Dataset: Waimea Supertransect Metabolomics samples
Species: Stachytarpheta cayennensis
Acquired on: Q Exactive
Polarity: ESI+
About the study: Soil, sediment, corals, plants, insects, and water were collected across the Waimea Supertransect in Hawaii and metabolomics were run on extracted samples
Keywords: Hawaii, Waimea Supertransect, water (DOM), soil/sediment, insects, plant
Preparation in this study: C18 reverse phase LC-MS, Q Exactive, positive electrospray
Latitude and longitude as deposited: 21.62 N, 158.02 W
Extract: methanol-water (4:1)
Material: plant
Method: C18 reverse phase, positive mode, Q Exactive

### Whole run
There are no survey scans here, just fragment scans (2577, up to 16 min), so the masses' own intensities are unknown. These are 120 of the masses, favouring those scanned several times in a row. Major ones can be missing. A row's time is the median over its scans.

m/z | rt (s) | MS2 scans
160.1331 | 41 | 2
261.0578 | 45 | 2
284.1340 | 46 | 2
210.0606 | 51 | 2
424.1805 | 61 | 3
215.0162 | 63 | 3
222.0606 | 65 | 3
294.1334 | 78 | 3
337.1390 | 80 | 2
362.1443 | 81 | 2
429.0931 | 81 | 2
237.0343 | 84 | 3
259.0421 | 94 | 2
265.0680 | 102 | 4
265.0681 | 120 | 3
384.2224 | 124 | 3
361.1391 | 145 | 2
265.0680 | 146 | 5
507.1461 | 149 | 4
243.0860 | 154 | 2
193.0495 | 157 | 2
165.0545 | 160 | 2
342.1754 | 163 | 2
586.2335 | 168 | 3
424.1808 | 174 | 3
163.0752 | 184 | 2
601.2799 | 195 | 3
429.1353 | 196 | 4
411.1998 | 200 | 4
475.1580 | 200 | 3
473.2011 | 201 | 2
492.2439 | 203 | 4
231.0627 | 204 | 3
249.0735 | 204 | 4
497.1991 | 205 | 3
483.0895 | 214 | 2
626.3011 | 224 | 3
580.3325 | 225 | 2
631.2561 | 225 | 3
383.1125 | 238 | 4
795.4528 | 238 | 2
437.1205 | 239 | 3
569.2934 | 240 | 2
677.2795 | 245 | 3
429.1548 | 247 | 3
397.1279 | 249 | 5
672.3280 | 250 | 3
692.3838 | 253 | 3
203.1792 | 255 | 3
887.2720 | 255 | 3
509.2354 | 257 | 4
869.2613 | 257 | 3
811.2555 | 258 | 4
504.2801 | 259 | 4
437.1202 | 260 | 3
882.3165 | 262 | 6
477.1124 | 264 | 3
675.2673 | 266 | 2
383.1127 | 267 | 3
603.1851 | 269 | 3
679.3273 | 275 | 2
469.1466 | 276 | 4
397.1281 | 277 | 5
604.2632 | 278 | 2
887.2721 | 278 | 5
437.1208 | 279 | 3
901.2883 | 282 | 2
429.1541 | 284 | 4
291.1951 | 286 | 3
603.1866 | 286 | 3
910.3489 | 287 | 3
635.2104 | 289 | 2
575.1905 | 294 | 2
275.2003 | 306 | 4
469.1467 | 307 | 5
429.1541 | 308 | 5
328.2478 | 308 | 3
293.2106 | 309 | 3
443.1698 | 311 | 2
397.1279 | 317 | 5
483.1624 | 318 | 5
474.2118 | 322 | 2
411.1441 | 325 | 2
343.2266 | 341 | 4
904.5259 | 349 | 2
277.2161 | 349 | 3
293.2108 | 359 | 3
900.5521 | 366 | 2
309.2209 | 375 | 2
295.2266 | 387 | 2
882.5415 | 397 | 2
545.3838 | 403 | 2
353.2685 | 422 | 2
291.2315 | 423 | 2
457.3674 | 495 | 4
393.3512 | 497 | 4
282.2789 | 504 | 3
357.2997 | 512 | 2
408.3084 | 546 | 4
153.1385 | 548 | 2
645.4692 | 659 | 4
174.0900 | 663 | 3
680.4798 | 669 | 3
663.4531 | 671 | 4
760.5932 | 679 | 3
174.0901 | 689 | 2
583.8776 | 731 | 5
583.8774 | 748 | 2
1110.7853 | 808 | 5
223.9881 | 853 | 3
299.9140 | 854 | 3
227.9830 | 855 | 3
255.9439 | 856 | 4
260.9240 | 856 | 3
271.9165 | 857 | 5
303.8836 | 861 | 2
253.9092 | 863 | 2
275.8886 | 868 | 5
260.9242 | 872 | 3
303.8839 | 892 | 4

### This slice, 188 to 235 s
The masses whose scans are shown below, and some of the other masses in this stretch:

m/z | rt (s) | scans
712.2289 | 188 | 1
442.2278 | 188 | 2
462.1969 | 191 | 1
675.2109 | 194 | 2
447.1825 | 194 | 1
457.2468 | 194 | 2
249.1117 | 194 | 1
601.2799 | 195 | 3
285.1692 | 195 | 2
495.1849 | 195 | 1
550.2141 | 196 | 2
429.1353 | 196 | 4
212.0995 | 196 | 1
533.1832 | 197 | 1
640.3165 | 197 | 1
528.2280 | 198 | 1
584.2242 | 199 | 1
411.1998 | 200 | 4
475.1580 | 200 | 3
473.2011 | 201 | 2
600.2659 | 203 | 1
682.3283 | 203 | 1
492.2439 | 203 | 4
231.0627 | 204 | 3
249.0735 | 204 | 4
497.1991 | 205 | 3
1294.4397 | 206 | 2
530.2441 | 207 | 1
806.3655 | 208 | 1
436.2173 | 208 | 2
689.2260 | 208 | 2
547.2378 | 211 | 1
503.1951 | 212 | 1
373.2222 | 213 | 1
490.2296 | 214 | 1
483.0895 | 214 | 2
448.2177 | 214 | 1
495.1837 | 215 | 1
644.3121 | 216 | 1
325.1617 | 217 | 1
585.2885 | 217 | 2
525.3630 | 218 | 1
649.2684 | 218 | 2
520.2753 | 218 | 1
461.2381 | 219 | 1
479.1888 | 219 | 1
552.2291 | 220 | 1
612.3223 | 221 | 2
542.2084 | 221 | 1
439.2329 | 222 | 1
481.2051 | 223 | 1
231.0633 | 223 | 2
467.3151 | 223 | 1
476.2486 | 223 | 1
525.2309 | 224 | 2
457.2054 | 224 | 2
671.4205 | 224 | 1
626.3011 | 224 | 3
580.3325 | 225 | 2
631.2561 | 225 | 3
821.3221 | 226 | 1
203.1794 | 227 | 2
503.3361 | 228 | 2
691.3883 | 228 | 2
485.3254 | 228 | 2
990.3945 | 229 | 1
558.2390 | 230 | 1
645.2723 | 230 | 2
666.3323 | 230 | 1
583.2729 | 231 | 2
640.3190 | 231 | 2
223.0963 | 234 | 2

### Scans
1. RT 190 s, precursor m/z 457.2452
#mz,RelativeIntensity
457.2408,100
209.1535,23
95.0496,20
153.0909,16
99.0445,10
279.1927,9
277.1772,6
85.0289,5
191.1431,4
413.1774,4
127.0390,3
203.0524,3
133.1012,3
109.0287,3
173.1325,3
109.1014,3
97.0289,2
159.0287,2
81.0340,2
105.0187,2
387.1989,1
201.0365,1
Small ions: 173.1325 C13H17+, 133.1012 C10H13+, 127.0390 C6H7O3+, 109.1014 C8H13+, 109.0287 C6H5O2+, 105.0187 C3H5O4+, 99.0445 C5H7O2+, 97.0289 C5H5O2+, 95.0496 C6H7O+, 85.0289 C4H5O2+, 81.0340 C5H5O+.

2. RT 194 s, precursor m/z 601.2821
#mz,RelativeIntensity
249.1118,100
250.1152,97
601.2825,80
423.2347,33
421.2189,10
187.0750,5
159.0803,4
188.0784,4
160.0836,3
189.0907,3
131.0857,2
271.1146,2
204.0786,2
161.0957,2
Tentative composition C27H46NaO13+.
Assigned peaks:
  601.2825 C27H46NaO13+ precursor
  423.2347 C21H36NaO7+
  421.2189 C21H34NaO7+
  249.1118 C14H17O4+
  187.0750 C12H11O2+
  159.0803 C11H11O+

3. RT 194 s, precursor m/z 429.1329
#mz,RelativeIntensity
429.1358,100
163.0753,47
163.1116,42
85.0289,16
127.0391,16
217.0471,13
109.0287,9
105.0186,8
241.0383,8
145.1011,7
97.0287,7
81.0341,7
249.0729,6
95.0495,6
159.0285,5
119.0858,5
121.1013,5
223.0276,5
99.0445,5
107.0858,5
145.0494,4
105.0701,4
Small ions: 163.1116 C11H15O+, 145.1011 C11H13+, 127.0391 C6H7O3+, 121.1013 C9H13+, 119.0858 C9H11+, 109.0287 C6H5O2+, 107.0858 C8H11+, 105.0701 C8H9+, 105.0186 C3H5O4+, 99.0445 C5H7O2+, 97.0287 C5H5O2+, 95.0495 C6H7O+, 85.0289 C4H5O2+, 81.0341 C5H5O+. Candidate ion formulas, none certain: C18H25N2O8S+ 0.16.

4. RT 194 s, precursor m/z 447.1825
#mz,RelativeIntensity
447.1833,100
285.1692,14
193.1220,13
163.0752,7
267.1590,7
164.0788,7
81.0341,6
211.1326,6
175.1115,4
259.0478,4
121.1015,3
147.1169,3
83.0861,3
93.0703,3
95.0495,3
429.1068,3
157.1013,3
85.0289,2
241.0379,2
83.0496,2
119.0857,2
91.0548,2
C18H32NaO11+; most likely C18H32O11 as [M+Na]+. No structure assigned. Class: Fatty Acyls. This ion alone may not settle the call.
Assigned peaks:
  447.1833 C18H32NaO11+ precursor
  285.1692 C15H25O5+
  267.1590 C15H23O4+
  211.1326 C12H19O3+
  193.1220 C12H17O2+
  175.1115 C12H15O+
  163.0752 C10H11O2+
  157.1013 C12H13+
  147.1169 C11H15+
  121.1015 C9H13+
  119.0857 C9H11+
  95.0495 C6H7O+
  93.0703 C7H9+
  91.0548 C7H7+
  85.0289 C4H5O2+
  83.0861 C6H11+
  83.0496 C5H7O+
  81.0341 C5H5O+

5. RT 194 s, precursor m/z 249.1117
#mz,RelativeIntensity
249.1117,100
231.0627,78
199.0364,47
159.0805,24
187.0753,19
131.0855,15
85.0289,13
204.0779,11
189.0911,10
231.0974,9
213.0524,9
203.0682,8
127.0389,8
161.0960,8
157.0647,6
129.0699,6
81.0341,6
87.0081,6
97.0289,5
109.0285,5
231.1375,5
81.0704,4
Tentative composition C14H17O4+. A better scan would help confirm this.

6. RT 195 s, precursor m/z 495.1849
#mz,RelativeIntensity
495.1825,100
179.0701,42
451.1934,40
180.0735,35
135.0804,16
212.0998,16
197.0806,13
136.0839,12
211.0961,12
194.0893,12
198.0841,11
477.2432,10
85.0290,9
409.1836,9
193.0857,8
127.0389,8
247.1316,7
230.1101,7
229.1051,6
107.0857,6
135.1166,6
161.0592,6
Small ions: 135.1166 C10H15+, 135.0804 C9H11O+, 127.0389 C6H7O3+, 107.0857 C8H11+, 85.0290 C4H5O2+.

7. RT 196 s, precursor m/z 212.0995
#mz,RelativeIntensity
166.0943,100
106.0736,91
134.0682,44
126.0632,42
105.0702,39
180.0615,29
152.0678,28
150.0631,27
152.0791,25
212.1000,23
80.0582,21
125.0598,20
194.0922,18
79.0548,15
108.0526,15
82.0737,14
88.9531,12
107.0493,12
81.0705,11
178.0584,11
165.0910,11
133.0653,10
The ion is C11H15O4+. What was isolated is the M+1 isotope of that ion.

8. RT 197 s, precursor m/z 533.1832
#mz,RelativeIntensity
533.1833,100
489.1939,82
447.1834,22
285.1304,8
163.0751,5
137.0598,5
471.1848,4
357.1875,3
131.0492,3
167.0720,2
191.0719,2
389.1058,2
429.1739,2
Tentative composition C21H34NaO14+.
Assigned peaks:
  533.1833 C21H34NaO14+ precursor
  489.1939 C20H34NaO12+ loss of CO2
  471.1848 C20H32NaO11+ loss of CH2O3
  447.1834 C18H32NaO11+ loss of C3H2O3
  285.1304 C12H22NaO6+
  163.0751 C10H11O2+
  137.0598 C8H9O2+

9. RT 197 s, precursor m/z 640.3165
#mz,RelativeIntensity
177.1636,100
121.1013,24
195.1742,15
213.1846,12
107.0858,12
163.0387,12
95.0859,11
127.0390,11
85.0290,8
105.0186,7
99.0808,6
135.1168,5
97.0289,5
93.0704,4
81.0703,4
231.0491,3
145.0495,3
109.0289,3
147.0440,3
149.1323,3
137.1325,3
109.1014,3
C28H50NO15+; most likely C28H46O15 as [M+NH4]+. No structure assigned. Class: Prenol lipids.
Assigned peaks:
  213.1846 C13H25O2+
  195.1742 C13H23O+
  177.1636 C13H21+
  163.0387 C9H7O3+
  135.1168 C10H15+
  127.0390 C6H7O3+
  121.1013 C9H13+
  107.0858 C8H11+
  105.0186 C3H5O4+
  99.0808 C6H11O+
  97.0289 C5H5O2+
  95.0859 C7H11+
  85.0290 C4H5O2+

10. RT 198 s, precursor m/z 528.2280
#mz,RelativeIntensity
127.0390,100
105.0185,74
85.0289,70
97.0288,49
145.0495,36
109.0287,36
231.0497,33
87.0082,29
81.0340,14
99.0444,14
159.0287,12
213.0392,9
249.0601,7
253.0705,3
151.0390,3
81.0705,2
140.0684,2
C21H38NO14+; most likely C21H34O14 as [M+NH4]+. No structure assigned.
Assigned peaks:
  249.0601 C9H13O8+
  231.0497 C9H11O7+
  213.0392 C9H9O6+
  159.0287 C6H7O5+
  145.0495 C6H9O4+
  127.0390 C6H7O3+
  109.0287 C6H5O2+
  105.0185 C3H5O4+
  99.0444 C5H7O2+
  97.0288 C5H5O2+
  87.0082 C3H3O3+
  85.0289 C4H5O2+
  81.0340 C5H5O+

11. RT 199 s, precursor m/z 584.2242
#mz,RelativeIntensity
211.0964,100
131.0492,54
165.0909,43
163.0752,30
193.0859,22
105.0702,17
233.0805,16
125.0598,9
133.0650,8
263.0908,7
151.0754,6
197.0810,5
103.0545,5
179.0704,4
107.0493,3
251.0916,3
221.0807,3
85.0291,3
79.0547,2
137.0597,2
Small ions: 125.0598 C7H9O2+, 105.0702 C8H9+.

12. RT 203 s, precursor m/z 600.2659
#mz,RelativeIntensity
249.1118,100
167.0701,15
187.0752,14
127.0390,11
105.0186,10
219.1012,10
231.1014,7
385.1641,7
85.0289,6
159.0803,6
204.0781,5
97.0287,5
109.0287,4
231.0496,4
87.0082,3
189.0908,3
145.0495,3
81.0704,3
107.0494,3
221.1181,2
C28H42NO13+; most likely C28H38O13 as [M+NH4]+. No structure assigned.
Assigned peaks:
  249.1118 C14H17O4+
  231.1014 C14H15O3+
  231.0496 C9H11O7+
  219.1012 C13H15O3+
  187.0752 C12H11O2+
  167.0701 C9H11O3+
  159.0803 C11H11O+
  127.0390 C6H7O3+
  109.0287 C6H5O2+
  105.0186 C3H5O4+
  97.0287 C5H5O2+
  85.0289 C4H5O2+

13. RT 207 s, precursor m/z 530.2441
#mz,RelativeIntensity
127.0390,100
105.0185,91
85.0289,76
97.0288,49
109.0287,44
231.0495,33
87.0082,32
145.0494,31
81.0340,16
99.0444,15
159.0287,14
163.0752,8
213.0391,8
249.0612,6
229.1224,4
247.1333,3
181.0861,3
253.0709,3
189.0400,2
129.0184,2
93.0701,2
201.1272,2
C21H40NO14+; most likely C21H36O14 as [M+NH4]+. No structure assigned.
Assigned peaks:
  249.0612 C9H13O8+
  231.0495 C9H11O7+
  229.1224 C15H17O2+
  213.0391 C9H9O6+
  163.0752 C10H11O2+
  159.0287 C6H7O5+
  145.0494 C6H9O4+
  127.0390 C6H7O3+
  109.0287 C6H5O2+
  105.0185 C3H5O4+
  99.0444 C5H7O2+
  97.0288 C5H5O2+
  87.0082 C3H3O3+
  85.0289 C4H5O2+
  81.0340 C5H5O+

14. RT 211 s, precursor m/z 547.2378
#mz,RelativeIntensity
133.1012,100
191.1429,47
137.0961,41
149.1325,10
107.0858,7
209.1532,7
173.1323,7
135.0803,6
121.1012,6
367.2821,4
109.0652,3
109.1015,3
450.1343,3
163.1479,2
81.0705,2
C25H39O13+; most likely C25H38O13 as [M+H]+. No structure assigned. Class: Fatty Acyls.
Assigned peaks:
  209.1532 C13H21O2+
  191.1429 C13H19O+
  173.1323 C13H17+
  149.1325 C11H17+
  137.0961 C9H13O+
  135.0803 C9H11O+
  133.1012 C10H13+
  121.1012 C9H13+
  107.0858 C8H11+
Possible structures for C25H38O13 [M+H]+ (probability):
  CC1=CC(=O)CC(C)(C)C1C=CC(C)OC1OC(CO)C(O)C(O)C1OC1OC(C(=O)O)C(O)C(O)C1O, p=0.18
  CC1=CC(=O)CC(C)(C)C1C=CC(C)OC1OC(CO)C(OC2OC(C(=O)O)C(O)C(O)C2O)C(O)C1O, p=0.15
  CC1=CC(=O)CC(C)(C)C1C=CC(C)OC1OC(CO)C(O)C(OC2OC(C(=O)O)C(O)C(O)C2O)C1O (in silico), p=0.04
  other, p=0.63

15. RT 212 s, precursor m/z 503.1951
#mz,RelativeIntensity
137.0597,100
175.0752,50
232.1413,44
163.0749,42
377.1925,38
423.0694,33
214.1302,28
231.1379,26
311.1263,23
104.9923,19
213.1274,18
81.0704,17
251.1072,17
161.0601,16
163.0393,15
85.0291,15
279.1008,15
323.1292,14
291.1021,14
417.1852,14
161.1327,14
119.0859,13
Small ions: 161.1327 C12H17+, 119.0859 C9H11+, 81.0704 C6H9+.

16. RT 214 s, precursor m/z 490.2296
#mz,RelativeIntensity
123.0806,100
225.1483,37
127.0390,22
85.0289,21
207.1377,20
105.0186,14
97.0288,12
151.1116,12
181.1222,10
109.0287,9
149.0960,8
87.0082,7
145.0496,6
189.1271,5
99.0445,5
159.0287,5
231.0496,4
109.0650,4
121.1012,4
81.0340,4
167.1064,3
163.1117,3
C22H36NO11+; most likely C22H32O11 as [M+NH4]+. No structure assigned.
Assigned peaks:
  231.0496 C9H11O7+
  225.1483 C13H21O3+
  207.1377 C13H19O2+
  189.1271 C13H17O+
  181.1222 C11H17O2+
  159.0287 C6H7O5+
  151.1116 C10H15O+
  149.0960 C10H13O+
  145.0496 C6H9O4+
  127.0390 C6H7O3+
  123.0806 C8H11O+
  121.1012 C9H13+
  109.0650 C7H9O+
  109.0287 C6H5O2+
  105.0186 C3H5O4+
  99.0445 C5H7O2+
  97.0288 C5H5O2+
  87.0082 C3H3O3+
  85.0289 C4H5O2+

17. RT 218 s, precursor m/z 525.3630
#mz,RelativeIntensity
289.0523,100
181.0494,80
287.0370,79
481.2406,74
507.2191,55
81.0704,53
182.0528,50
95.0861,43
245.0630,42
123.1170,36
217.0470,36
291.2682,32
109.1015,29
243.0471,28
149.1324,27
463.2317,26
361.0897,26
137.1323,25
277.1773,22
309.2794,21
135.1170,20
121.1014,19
Tentative composition C26H53O10+. This ion alone may not settle the call.

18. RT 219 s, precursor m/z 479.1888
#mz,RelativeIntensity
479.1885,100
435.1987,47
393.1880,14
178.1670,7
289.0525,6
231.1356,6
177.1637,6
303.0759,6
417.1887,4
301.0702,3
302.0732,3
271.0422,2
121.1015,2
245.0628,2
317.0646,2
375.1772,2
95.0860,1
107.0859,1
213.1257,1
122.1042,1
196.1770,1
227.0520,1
C22H32NaO10+; most likely C22H32O10 as [M+Na]+. No structure assigned.
Assigned peaks:
  479.1885 C22H32NaO10+ precursor
  435.1987 C21H32NaO8+ loss of CO2
  417.1887 C21H30NaO7+ loss of CH2O3
  393.1880 C19H30NaO7+ loss of C3H2O3
  289.0525 C9H14NaO9+
  271.0422 C9H12NaO8+
  245.0628 C8H14NaO7+
  231.1356 C13H20NaO2+
  177.1637 C13H21+
  121.1015 C9H13+
Possible structures for C22H32O10 [M+Na]+ (probability):
  CC1=CC(=O)CC(C)(C)C1C=CC(C)OC1OC(COC(=O)CC(=O)O)C(O)C(O)C1O (in silico), p=0.16
  other, p=0.84

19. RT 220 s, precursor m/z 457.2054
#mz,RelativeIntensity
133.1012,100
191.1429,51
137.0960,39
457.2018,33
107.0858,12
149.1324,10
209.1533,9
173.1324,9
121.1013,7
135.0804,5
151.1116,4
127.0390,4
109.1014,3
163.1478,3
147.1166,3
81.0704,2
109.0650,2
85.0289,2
Elutes with scan 18, and the two masses fit one molecule, C22H32O10, as [M+Na]+ there and [M+H]+ here. The ion is then C22H33O10+.
Assigned peaks:
  209.1533 C13H21O2+
  191.1429 C13H19O+
  173.1324 C13H17+
  151.1116 C10H15O+
  149.1324 C11H17+
  137.0960 C9H13O+
  135.0804 C9H11O+
  133.1012 C10H13+
  121.1013 C9H13+
  107.0858 C8H11+

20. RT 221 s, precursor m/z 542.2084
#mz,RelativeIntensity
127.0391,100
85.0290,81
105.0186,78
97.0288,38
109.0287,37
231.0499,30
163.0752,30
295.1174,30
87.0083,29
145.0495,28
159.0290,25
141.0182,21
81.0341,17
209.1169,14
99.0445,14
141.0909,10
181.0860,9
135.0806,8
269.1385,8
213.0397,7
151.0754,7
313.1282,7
C21H36NO15+; most likely C21H32O15 as [M+NH4]+. No structure assigned.
Assigned peaks:
  313.1282 C15H21O7+
  295.1174 C15H19O6+
  269.1385 C14H21O5+
  231.0499 C9H11O7+
  213.0397 C9H9O6+
  209.1169 C12H17O3+
  181.0860 C10H13O3+
  163.0752 C10H11O2+
  159.0290 C6H7O5+
  151.0754 C9H11O2+
  145.0495 C6H9O4+
  141.0909 C8H13O2+
  141.0182 C6H5O4+
  135.0806 C9H11O+
  127.0391 C6H7O3+
  109.0287 C6H5O2+
  105.0186 C3H5O4+
  99.0445 C5H7O2+
  97.0288 C5H5O2+
  87.0083 C3H3O3+
  85.0290 C4H5O2+
  81.0341 C5H5O+

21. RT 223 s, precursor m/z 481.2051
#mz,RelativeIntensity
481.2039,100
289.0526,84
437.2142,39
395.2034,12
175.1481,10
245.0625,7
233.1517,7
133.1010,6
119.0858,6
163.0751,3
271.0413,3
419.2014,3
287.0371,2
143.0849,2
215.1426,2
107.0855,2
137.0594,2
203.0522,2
C22H34NaO10+; most likely C22H34O10 as [M+Na]+. No structure assigned.
Assigned peaks:
  481.2039 C22H34NaO10+ precursor
  437.2142 C21H34NaO8+ loss of CO2
  395.2034 C19H32NaO7+ loss of C3H2O3
  289.0526 C9H14NaO9+
  233.1517 C13H22NaO2+
  175.1481 C13H19+
  133.1010 C10H13+
  119.0858 C9H11+
Possible structures for C22H34O10 [M+Na]+ (probability):
  CC1=CC(O)CC(C)(C)C1C=CC(C)OC1OC(COC(=O)CC(=O)O)C(O)C(O)C1O (in silico), p=0.10
  CC1=C(C=CC(C)O)C(C)(C)CC(OC2OC(COC(=O)CC(=O)O)C(O)C(O)C2O)C1 (in silico), p=0.04
  other, p=0.86

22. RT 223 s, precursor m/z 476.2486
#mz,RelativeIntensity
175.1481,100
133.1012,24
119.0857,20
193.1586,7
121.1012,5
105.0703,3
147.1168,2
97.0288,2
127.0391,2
Elutes with scan 21, and the two masses fit one molecule, C22H34O10, as [M+Na]+ there and [M+NH4]+ here. That would make the ion C22H38NO10+.
Assigned peaks:
  193.1586 C13H21O+
  175.1481 C13H19+
  133.1012 C10H13+
  121.1012 C9H13+
  119.0857 C9H11+
Possible structures for C22H34O10 [M+NH4]+ (probability):
  CC1=CC(=O)CC(C)(C)C1CCC(C)OC1OC(COC(=O)CC(=O)O)C(O)C(O)C1O, p=0.26
  other, p=0.74

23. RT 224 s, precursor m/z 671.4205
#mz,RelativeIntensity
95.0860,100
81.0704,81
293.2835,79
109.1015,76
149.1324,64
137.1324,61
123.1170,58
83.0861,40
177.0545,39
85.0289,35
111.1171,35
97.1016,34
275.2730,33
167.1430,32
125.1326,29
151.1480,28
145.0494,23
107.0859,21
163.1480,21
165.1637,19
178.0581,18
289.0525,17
C32H63O14+; most likely C32H62O14 as [M+H]+. No structure assigned.
Assigned peaks:
  293.2835 C20H37O+
  275.2730 C20H35+
  177.0545 C10H9O3+
  167.1430 C11H19O+
  165.1637 C12H21+
  163.1480 C12H19+
  151.1480 C11H19+
  149.1324 C11H17+
  145.0494 C6H9O4+
  137.1324 C10H17+
  125.1326 C9H17+
  123.1170 C9H15+
  111.1171 C8H15+
  109.1015 C8H13+
  107.0859 C8H11+
  97.1016 C7H13+
  95.0860 C7H11+
  85.0289 C4H5O2+
  83.0861 C6H11+
  81.0704 C6H9+

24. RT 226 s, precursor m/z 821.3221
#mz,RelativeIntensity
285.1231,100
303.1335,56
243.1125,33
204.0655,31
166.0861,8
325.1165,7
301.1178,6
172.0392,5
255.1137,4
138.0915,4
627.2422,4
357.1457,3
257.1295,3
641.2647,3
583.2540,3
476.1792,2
C41H49N4O14+; most likely C41H48N4O14 as [M+H]+. No structure assigned. Class: Tetrapyrroles and derivatives.
Assigned peaks:
  303.1335 C16H19N2O4+
  301.1178 C16H17N2O4+
  285.1231 C16H17N2O3+
  243.1125 C14H15N2O2+
  204.0655 C11H10NO3+
  172.0392 C10H6NO2+
  166.0861 C9H12NO2+
Possible structures (probability):
  COC(=O)C1C(=O)c2c([nH]c(Cc3[nH]c(C=O)c(C)c3CCOC3OC(CO)C(O)C(O)C3O)c2C)C1c1[nH]c(C=C2NC(=O)C(C3CO3)=C2C)c(C)c1CCC(=O)O as [M+H]+ (in silico), p=0.10
  Ep-PxB-2, COC(=O)C1C(=O)c2c([nH]c(Cc3[nH]c(C=O)c(C)c3CCOC3OC(CO)C(O)C(O)C3O)c2C)C1c1[nH]c(C=C2NC(=O)C(C(O)CO)=C2C)c(C)c1CCC(=O)O as [M+H-H2O]+, p=0.04
  COC(=O)C1C(=O)c2c([nH]c(Cc3[nH]c(C=O)c(C)c3CCOC3OC(CO)C=C(O)C3O)c2C)C1c1[nH]c(C=C2NC(=O)C(C(O)CO)=C2C)c(C)c1CCC(=O)O as [M+H]+ (in silico), p=0.03
  other, p=0.83

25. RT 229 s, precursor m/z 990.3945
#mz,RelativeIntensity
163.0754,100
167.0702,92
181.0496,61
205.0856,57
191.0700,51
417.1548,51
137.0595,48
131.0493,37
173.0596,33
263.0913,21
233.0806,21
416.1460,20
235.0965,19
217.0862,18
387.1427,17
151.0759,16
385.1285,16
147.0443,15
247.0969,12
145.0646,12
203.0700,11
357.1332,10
C48H64NO21+; most likely C48H60O21 as [M+NH4]+. No structure assigned. Class: Lignan glycosides.
Assigned peaks:
  417.1548 C22H25O8+
  416.1460 C22H24O8+•
  385.1285 C21H21O7+
  357.1332 C20H21O6+
  263.0913 C14H15O5+
  247.0969 C14H15O4+
  235.0965 C13H15O4+
  233.0806 C13H13O4+
  217.0862 C13H13O3+
  205.0856 C12H13O3+
  203.0700 C12H11O3+
  191.0700 C11H11O3+
  181.0496 C9H9O4+
  173.0596 C11H9O2+
  167.0702 C9H11O3+
  163.0754 C10H11O2+
  151.0759 C9H11O2+
  147.0443 C9H7O2+
  145.0646 C10H9O+
  137.0595 C8H9O2+
  131.0493 C9H7O+

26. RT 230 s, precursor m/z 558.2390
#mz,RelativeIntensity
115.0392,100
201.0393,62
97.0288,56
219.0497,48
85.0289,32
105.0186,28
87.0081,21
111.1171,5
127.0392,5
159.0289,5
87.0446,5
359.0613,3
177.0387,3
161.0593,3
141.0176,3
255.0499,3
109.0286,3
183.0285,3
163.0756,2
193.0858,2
Tentative composition C22H40NO15+.
Assigned peaks:
  219.0497 C8H11O7+
  201.0393 C8H9O6+
  159.0289 C6H7O5+
  127.0392 C6H7O3+
  115.0392 C5H7O3+
  111.1171 C8H15+
  105.0186 C3H5O4+
  97.0288 C5H5O2+
  87.0446 C4H7O2+
  87.0081 C3H3O3+
  85.0289 C4H5O2+

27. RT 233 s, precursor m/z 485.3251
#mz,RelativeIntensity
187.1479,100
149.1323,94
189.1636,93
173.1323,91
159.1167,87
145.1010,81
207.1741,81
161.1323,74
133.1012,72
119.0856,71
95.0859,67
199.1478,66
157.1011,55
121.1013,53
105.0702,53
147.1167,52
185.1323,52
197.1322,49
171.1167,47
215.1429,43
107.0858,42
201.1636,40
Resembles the [M+H-H2O]+ spectrum of Asiatic Acid (CC1CCC2(C(=O)O)CCC3(C)C(=CCC4C5(C)CC(O)C(O)C(C)(CO)C5CCC43C)C2C1C, m/z 471.3469); the precursor differs by +O -H2. That gives C30H45O5+. Treat the relationship as a lead only.
Assigned peaks:
  215.1429 C15H19O+
  201.1636 C15H21+
  199.1478 C15H19+
  189.1636 C14H21+
  187.1479 C14H19+
  173.1323 C13H17+
  171.1167 C13H15+
  161.1323 C12H17+
  159.1167 C12H15+
  157.1011 C12H13+
  149.1323 C11H17+
  147.1167 C11H15+
  145.1010 C11H13+
  133.1012 C10H13+
  121.1013 C9H13+
  119.0856 C9H11+
  107.0858 C8H11+
  105.0702 C8H9+
  95.0859 C7H11+

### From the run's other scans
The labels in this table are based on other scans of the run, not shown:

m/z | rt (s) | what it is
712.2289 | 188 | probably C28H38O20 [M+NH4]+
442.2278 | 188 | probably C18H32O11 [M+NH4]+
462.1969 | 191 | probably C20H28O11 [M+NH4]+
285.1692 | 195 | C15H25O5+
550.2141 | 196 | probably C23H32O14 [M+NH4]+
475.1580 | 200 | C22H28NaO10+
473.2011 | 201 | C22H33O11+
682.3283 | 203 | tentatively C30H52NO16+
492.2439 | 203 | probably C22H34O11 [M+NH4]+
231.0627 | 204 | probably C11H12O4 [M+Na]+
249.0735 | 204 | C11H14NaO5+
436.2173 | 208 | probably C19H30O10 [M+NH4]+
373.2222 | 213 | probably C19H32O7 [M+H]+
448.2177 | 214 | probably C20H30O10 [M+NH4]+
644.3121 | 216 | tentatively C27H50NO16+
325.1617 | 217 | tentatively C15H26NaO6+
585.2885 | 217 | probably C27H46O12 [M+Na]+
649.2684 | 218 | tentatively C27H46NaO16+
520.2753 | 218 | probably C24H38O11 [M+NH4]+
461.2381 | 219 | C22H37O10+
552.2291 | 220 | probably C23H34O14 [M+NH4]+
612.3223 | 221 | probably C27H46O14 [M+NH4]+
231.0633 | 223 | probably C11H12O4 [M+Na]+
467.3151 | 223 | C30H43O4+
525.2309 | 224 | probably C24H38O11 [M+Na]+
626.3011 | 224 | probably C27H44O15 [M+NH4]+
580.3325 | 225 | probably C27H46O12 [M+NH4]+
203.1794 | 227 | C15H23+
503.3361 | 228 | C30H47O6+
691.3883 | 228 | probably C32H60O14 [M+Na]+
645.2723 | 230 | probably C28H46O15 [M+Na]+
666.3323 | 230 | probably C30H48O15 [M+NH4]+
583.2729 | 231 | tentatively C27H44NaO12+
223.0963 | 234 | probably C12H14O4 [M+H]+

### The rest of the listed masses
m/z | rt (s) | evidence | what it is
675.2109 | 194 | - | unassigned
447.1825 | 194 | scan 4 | probably C18H32O11 [M+Na]+
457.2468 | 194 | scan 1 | unassigned
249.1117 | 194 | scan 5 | tentatively C14H17O4+
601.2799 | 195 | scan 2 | tentatively C27H46NaO13+
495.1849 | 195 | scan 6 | unassigned
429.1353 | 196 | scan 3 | unassigned
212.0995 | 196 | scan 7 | perhaps an isotope peak of C11H15O4+
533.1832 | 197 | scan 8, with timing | probably [M+Na]+ of the molecule that gives 528.2280 (C21H34O14)
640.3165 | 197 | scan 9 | probably C28H46O15 [M+NH4]+
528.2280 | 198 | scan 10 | probably C21H34O14 [M+NH4]+
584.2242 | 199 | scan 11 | unassigned
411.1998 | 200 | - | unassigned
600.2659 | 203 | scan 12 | probably C28H38O13 [M+NH4]+
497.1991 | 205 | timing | probably [M+Na]+ of the molecule that gives 492.2439 (C22H34O11)
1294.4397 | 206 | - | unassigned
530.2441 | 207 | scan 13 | probably C21H36O14 [M+NH4]+
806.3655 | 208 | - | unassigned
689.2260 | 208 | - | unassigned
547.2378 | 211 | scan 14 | probably C25H38O13 [M+H]+
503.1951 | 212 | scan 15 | unassigned
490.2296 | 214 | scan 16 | probably C22H32O11 [M+NH4]+
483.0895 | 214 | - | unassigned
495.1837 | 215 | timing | probably [M+Na]+ of the molecule that gives 490.2296 (C22H32O11)
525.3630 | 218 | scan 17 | tentatively C26H53O10+
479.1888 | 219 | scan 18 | probably C22H32O10 [M+Na]+
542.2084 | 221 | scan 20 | probably C21H32O15 [M+NH4]+
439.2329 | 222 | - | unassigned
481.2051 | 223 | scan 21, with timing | probably [M+Na]+ of the molecule that gives 476.2486 (C22H34O10)
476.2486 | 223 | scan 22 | probably C22H34O10 [M+NH4]+
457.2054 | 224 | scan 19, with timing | probably [M+H]+ of the molecule that gives 479.1888 (C22H32O10)
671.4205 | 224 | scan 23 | probably C32H62O14 [M+H]+
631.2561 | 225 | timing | probably [M+Na]+ of the molecule that gives 626.3011 (C27H44O15)
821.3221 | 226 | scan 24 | probably C41H48N4O14 [M+H]+
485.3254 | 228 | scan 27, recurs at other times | C30H45O5+ (perhaps background, or a peak's tail)
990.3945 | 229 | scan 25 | probably C48H60O21 [M+NH4]+
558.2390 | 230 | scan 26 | tentatively C22H40NO15+
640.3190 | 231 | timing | probably [M+NH4]+ of the molecule that gives 645.2723 (C28H46O15)

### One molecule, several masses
- At 198 s, 2 masses probably come from one molecule, C21H34O14: 528.2280 [M+NH4]+ and 533.1832 [M+Na]+.
- At 203 s, 2 masses probably come from one molecule, C22H34O11: 492.2439 [M+NH4]+ and 497.1991 [M+Na]+.
- At 214 s, 2 masses probably come from one molecule, C22H32O11: 490.2296 [M+NH4]+ and 495.1837 [M+Na]+.
- At 219 s, 2 masses probably come from one molecule, C22H32O10: 479.1888 [M+Na]+ and 457.2054 [M+H]+.
- At 223 s, 2 masses probably come from one molecule, C22H34O10: 476.2486 [M+NH4]+ and 481.2051 [M+Na]+.
- At 224 s, 2 masses probably come from one molecule, C27H44O15: 626.3011 [M+NH4]+ and 631.2561 [M+Na]+.
- At 230 s, 2 masses probably come from one molecule, C28H46O15: 645.2723 [M+Na]+ and 640.3190 [M+NH4]+.